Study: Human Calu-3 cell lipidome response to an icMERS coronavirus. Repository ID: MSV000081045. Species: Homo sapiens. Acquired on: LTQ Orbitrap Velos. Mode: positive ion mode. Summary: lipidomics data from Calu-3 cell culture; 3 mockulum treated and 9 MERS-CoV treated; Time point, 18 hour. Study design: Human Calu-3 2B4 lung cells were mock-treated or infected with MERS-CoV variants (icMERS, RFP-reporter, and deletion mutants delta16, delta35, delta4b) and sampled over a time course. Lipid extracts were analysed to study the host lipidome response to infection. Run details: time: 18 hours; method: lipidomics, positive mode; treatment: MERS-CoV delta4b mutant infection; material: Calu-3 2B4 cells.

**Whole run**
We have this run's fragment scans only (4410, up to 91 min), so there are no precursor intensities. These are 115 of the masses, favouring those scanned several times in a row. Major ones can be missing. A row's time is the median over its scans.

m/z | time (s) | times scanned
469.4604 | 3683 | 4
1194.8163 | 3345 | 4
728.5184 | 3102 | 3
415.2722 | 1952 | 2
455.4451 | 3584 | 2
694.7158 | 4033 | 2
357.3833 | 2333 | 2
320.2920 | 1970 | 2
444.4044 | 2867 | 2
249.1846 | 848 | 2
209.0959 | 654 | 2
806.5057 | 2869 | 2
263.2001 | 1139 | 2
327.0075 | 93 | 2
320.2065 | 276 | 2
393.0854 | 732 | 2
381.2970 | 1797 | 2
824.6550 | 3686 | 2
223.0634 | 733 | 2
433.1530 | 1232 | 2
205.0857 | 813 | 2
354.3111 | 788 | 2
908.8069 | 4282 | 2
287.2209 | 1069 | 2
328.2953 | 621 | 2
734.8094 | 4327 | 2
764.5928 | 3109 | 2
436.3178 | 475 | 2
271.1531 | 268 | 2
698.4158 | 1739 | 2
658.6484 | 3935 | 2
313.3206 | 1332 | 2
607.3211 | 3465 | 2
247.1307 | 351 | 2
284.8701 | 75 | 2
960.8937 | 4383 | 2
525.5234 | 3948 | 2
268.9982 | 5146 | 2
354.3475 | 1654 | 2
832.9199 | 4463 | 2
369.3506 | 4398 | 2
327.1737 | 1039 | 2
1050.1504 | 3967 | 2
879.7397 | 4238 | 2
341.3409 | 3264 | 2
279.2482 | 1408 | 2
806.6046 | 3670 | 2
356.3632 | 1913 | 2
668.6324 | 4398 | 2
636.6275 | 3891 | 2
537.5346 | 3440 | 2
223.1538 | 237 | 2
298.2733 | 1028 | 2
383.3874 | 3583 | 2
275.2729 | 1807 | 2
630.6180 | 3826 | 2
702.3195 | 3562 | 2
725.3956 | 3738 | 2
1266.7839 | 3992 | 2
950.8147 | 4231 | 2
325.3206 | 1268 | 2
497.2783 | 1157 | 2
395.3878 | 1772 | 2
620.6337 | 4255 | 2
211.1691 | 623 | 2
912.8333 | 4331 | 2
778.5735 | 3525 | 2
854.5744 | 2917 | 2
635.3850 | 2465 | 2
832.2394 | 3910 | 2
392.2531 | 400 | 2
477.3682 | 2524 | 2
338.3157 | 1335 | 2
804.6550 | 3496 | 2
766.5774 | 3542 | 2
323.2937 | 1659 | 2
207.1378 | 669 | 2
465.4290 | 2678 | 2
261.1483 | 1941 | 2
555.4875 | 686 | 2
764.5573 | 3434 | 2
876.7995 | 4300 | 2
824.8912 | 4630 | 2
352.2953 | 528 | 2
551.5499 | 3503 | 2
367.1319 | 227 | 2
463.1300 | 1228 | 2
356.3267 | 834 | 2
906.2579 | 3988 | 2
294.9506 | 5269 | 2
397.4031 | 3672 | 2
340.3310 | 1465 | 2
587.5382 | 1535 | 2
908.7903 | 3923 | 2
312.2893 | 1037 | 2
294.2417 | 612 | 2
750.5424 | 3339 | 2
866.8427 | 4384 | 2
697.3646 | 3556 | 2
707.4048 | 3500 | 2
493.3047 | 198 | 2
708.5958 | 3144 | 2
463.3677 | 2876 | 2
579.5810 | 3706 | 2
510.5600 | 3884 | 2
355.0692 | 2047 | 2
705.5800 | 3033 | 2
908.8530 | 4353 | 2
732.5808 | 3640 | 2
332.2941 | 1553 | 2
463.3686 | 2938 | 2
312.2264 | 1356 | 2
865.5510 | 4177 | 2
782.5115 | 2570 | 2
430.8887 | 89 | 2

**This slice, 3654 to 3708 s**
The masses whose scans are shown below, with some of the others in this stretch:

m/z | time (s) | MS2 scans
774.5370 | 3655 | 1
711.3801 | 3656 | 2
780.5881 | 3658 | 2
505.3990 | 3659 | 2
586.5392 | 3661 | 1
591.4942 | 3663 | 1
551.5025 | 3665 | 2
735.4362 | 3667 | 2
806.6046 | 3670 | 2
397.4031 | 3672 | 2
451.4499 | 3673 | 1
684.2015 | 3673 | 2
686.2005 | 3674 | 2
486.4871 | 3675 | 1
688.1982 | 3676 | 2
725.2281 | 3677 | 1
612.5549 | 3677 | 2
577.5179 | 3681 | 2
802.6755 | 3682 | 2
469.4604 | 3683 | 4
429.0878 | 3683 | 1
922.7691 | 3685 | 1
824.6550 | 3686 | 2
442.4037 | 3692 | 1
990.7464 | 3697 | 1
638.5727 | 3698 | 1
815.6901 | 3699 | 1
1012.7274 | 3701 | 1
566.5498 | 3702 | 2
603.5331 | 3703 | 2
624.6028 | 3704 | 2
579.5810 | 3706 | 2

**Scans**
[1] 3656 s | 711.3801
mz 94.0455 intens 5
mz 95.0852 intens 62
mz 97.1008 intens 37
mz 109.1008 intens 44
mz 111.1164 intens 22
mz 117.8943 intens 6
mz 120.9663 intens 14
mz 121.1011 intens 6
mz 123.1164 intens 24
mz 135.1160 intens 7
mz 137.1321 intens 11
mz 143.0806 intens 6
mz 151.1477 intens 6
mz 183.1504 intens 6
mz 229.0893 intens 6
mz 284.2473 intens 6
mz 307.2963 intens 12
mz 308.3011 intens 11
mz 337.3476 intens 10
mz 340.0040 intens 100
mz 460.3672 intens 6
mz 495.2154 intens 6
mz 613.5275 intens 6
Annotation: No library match. Formula: undetermined. By mass alone: 151.1477 C11H19+, 137.1321 C10H17+, 123.1164 C9H15+, 121.1011 C9H13+, 111.1164 C8H15+, 109.1008 C8H13+, 97.1008 C7H13+, 95.0852 C7H11+.

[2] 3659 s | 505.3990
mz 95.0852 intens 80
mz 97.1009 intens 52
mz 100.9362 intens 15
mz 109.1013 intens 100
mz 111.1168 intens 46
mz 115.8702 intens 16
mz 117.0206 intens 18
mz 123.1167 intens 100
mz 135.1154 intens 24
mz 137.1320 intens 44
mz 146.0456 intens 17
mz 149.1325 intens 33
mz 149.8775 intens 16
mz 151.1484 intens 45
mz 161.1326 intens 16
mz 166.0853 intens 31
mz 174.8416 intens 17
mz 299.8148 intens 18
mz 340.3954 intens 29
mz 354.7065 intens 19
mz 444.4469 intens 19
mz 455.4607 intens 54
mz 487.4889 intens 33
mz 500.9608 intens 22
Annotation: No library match. Candidate ion formulas, none certain: C30H53N2O4+, score 0.42. By mass alone: 161.1326 C12H17+, 151.1484 C11H19+, 149.1325 C11H17+, 137.1320 C10H17+, 123.1167 C9H15+, 111.1168 C8H15+, 109.1013 C8H13+, 97.1009 C7H13+, 95.0852 C7H11+.

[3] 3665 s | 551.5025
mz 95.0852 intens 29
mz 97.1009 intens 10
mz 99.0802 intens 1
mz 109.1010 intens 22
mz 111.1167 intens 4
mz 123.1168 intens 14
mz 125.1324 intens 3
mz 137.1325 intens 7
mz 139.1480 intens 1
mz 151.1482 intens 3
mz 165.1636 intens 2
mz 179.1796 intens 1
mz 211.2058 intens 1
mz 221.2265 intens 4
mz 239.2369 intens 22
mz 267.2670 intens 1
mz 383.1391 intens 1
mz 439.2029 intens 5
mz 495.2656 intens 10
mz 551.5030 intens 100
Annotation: The ion is C35H67O4+. Confidence 1.00.
Peaks: m/z 95.0852 C7H11+ | m/z 97.1009 C7H13+ | m/z 109.1010 C8H13+ | m/z 111.1167 C8H15+ | m/z 123.1168 C9H15+ | m/z 125.1324 C9H17+ | m/z 137.1325 C10H17+ | m/z 151.1482 C11H19+ | m/z 165.1636 C12H21+ | m/z 211.2058 C14H27O+ | m/z 221.2265 C16H29+ | m/z 239.2369 C16H31O+ | m/z 551.5030 precursor

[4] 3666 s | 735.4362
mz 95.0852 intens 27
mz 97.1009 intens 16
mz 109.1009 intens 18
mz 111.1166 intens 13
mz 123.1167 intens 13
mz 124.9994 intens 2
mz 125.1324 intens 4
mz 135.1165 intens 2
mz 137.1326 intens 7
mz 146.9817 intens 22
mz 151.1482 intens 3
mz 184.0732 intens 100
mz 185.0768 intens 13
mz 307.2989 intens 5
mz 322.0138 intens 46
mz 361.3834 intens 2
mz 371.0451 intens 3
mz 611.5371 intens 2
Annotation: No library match. Formula: undetermined. By mass alone: 137.1326 C10H17+, 123.1167 C9H15+, 111.1166 C8H15+, 109.1009 C8H13+, 97.1009 C7H13+, 95.0852 C7H11+.

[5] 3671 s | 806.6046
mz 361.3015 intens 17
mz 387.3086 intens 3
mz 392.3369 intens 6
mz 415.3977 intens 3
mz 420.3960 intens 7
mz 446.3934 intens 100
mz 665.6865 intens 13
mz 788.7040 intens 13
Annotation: The ion is C47H85NO7P+. A better scan would help confirm this.

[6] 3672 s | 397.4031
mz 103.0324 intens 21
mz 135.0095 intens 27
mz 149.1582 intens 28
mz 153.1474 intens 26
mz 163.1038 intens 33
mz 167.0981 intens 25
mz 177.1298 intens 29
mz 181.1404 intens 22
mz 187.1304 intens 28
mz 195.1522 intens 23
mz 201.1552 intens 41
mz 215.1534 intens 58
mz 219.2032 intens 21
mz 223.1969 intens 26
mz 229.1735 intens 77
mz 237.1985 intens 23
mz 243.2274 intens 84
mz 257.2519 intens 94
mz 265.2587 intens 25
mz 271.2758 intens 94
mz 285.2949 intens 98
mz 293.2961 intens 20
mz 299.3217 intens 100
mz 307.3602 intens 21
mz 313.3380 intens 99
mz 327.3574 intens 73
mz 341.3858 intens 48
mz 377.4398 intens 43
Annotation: Ion formula probably C26H53O2+. A better scan would help confirm this. Much of the strong signal is not assigned to this ion.

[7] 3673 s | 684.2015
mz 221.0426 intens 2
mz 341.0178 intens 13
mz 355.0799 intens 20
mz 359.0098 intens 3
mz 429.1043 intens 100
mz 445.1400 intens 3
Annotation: Likely siloxane background ion. A better scan would help confirm this. Confidence 0.93.

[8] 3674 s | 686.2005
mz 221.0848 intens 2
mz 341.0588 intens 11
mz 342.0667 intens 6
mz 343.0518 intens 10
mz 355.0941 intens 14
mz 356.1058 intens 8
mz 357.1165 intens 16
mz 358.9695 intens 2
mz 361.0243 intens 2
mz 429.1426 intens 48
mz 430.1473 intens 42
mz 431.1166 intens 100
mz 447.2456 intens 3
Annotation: Likely siloxane background ion. A better scan would help confirm this. Confidence 0.93.

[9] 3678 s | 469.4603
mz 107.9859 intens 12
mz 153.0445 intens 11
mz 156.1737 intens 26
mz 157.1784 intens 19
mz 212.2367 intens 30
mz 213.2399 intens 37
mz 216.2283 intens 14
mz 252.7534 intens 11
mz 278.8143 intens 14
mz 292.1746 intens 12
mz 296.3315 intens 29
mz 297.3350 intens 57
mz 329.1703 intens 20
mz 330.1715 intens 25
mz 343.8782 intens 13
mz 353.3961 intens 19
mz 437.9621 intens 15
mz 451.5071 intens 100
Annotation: Ion formula probably C30H61O3+. A better scan would help confirm this.

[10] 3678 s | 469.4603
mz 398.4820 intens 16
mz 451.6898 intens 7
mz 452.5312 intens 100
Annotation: Ion formula probably C30H61O3+. A better scan would help confirm this. Much of the strong signal is not assigned to this ion.

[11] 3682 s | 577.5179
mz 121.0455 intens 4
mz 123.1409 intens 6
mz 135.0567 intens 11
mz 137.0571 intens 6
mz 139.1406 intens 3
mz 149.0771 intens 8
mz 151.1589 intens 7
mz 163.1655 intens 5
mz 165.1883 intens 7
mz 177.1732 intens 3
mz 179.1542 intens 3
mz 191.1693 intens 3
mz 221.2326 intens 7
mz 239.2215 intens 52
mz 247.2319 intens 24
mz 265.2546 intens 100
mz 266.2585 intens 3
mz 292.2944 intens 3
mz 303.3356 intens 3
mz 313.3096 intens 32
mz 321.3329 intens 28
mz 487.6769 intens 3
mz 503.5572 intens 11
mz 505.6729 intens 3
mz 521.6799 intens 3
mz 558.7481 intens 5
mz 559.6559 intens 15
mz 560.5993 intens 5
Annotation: Ion formula probably C37H69O4+.

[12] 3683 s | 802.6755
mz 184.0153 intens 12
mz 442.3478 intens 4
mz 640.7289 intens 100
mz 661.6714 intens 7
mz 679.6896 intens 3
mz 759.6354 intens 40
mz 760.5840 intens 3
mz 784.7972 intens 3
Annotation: The ion is C46H92NO9+. A better scan would help confirm this. Much of the strong signal is not assigned to this ion.

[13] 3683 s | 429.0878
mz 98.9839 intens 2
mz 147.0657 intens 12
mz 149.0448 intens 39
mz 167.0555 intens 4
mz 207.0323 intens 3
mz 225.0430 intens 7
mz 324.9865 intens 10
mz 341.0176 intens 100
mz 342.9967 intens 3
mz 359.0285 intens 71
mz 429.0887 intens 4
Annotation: Likely siloxane background ion. Confidence 0.95.

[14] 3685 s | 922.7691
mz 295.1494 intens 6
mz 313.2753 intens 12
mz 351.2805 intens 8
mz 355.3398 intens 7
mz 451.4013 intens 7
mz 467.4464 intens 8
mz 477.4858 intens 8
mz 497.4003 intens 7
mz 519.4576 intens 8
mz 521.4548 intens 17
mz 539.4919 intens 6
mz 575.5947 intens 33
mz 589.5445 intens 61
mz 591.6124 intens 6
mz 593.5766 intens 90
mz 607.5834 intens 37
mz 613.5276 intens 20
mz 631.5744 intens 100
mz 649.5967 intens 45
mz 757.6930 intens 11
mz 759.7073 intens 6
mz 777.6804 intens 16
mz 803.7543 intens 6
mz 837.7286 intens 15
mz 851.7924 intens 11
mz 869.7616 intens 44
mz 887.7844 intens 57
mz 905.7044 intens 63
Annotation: The ion is C55H104NO9+. A better scan would help confirm this.

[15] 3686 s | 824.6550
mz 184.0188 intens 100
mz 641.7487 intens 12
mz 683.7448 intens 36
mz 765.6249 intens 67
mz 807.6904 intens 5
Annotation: The ion is C48H91NO7P+. A better scan would help confirm this.

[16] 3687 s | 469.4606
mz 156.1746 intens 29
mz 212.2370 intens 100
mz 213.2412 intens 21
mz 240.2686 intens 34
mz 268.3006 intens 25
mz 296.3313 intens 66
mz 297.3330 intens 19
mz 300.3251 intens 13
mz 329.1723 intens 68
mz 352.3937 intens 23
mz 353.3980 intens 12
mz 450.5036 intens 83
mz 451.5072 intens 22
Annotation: Ion formula probably C30H61O3+. A better scan would help confirm this.

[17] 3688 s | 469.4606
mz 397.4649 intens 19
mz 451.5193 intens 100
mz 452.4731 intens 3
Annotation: Ion formula probably C30H61O3+. A better scan would help confirm this. Much of the strong signal is not assigned to this ion.

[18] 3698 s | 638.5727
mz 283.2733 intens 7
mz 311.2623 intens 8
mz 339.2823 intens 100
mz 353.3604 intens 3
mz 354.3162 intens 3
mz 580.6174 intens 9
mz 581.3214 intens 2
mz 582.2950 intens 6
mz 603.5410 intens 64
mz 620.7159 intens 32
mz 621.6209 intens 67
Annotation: Ion formula probably C39H76NO5+. A better scan would help confirm this. Much of the strong signal is not assigned to this ion.

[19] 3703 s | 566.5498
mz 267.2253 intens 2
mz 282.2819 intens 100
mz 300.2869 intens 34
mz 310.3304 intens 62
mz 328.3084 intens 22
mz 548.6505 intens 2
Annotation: The ion is C36H72NO3+. A better scan would help confirm this.

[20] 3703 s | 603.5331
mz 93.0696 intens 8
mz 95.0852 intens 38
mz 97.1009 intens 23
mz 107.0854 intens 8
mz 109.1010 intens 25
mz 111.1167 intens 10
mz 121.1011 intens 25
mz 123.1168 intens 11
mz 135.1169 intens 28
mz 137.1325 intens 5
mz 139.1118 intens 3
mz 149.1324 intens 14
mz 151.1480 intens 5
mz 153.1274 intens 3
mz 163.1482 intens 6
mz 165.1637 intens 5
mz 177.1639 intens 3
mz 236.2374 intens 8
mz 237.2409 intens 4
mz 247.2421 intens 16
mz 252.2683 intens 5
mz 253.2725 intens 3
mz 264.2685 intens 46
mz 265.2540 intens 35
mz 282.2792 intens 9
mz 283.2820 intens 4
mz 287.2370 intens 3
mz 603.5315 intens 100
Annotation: The ion is C39H71O4+. Confidence 1.00.
Peaks: m/z 93.0696 C7H9+ | m/z 95.0852 C7H11+ | m/z 97.1009 C7H13+ | m/z 107.0854 C8H11+ | m/z 109.1010 C8H13+ | m/z 111.1167 C8H15+ | m/z 121.1011 C9H13+ | m/z 123.1168 C9H15+ | m/z 135.1169 C10H15+ | m/z 137.1325 C10H17+ | m/z 139.1118 C9H15O+ | m/z 149.1324 C11H17+ | m/z 151.1480 C11H19+ | m/z 153.1274 C10H17O+ | m/z 163.1482 C12H19+ | m/z 165.1637 C12H21+ | m/z 177.1639 C13H21+ | m/z 247.2421 C18H31+ | m/z 287.2370 C20H31O+ | m/z 603.5315 precursor

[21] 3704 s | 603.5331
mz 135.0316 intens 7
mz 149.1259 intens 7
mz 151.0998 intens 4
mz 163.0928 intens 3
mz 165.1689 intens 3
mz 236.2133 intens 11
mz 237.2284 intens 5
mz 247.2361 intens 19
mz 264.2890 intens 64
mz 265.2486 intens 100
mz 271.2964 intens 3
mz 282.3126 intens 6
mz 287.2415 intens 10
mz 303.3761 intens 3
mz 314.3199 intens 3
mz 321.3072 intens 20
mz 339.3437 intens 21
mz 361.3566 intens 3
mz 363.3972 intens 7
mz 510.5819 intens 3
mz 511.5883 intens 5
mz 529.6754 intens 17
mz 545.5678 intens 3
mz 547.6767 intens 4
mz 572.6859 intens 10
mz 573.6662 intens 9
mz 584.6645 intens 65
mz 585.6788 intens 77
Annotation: The ion is C39H71O4+. A better scan would help confirm this. Much of the strong signal is not assigned to this ion.

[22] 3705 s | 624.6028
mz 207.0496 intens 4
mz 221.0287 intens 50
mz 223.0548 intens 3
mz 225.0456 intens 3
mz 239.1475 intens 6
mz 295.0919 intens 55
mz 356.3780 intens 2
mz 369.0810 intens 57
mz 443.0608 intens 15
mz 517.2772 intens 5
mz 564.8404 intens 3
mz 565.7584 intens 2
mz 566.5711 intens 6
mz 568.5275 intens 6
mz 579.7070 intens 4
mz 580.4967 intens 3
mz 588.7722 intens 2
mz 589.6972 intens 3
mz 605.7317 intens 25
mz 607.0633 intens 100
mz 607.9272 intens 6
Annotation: Likely siloxane background ion. A better scan would help confirm this. Confidence 0.93.

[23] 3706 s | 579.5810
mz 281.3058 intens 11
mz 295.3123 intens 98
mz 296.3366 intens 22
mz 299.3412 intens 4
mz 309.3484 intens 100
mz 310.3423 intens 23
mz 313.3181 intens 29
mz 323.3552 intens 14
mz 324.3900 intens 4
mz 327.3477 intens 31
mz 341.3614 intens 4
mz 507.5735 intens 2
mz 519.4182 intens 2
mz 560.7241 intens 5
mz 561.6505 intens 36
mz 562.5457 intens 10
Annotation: The ion is C37H75N2O2+. A better scan would help confirm this. Much of the strong signal is not assigned to this ion.

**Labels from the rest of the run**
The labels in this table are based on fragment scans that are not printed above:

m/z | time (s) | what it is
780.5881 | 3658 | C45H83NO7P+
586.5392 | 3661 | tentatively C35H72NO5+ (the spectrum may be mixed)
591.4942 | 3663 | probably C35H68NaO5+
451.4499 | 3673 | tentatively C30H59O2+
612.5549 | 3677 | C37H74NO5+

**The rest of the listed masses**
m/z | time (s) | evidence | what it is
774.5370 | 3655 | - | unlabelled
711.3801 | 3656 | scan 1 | unlabelled
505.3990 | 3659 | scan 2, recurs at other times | unlabelled (perhaps background, or a peak's tail)
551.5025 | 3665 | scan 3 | C35H67O4+
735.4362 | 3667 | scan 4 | unlabelled
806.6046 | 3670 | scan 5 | probably C47H85NO7P+
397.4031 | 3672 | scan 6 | tentatively C26H53O2+ (the spectrum may be mixed)
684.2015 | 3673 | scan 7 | probably a siloxane background ion
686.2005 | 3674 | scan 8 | probably a siloxane background ion
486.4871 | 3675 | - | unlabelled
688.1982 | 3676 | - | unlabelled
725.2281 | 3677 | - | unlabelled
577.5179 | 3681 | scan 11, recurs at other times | tentatively C37H69O4+ (perhaps background, or a peak's tail)
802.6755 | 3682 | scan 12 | probably C46H92NO9+ (the spectrum may be mixed)
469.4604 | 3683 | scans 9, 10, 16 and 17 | tentatively C30H61O3+
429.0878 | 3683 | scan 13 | probably a siloxane background ion
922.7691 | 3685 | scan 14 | probably C55H104NO9+
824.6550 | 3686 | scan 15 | probably C48H91NO7P+
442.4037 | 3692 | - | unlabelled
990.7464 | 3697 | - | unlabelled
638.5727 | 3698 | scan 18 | tentatively C39H76NO5+ (the spectrum may be mixed)
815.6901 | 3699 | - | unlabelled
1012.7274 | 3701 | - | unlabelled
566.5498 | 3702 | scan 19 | probably C36H72NO3+
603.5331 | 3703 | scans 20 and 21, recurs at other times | C39H71O4+ (perhaps background, or a peak's tail)
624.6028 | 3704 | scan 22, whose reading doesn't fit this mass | unlabelled
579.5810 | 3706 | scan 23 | probably C37H75N2O2+ (the spectrum may be mixed)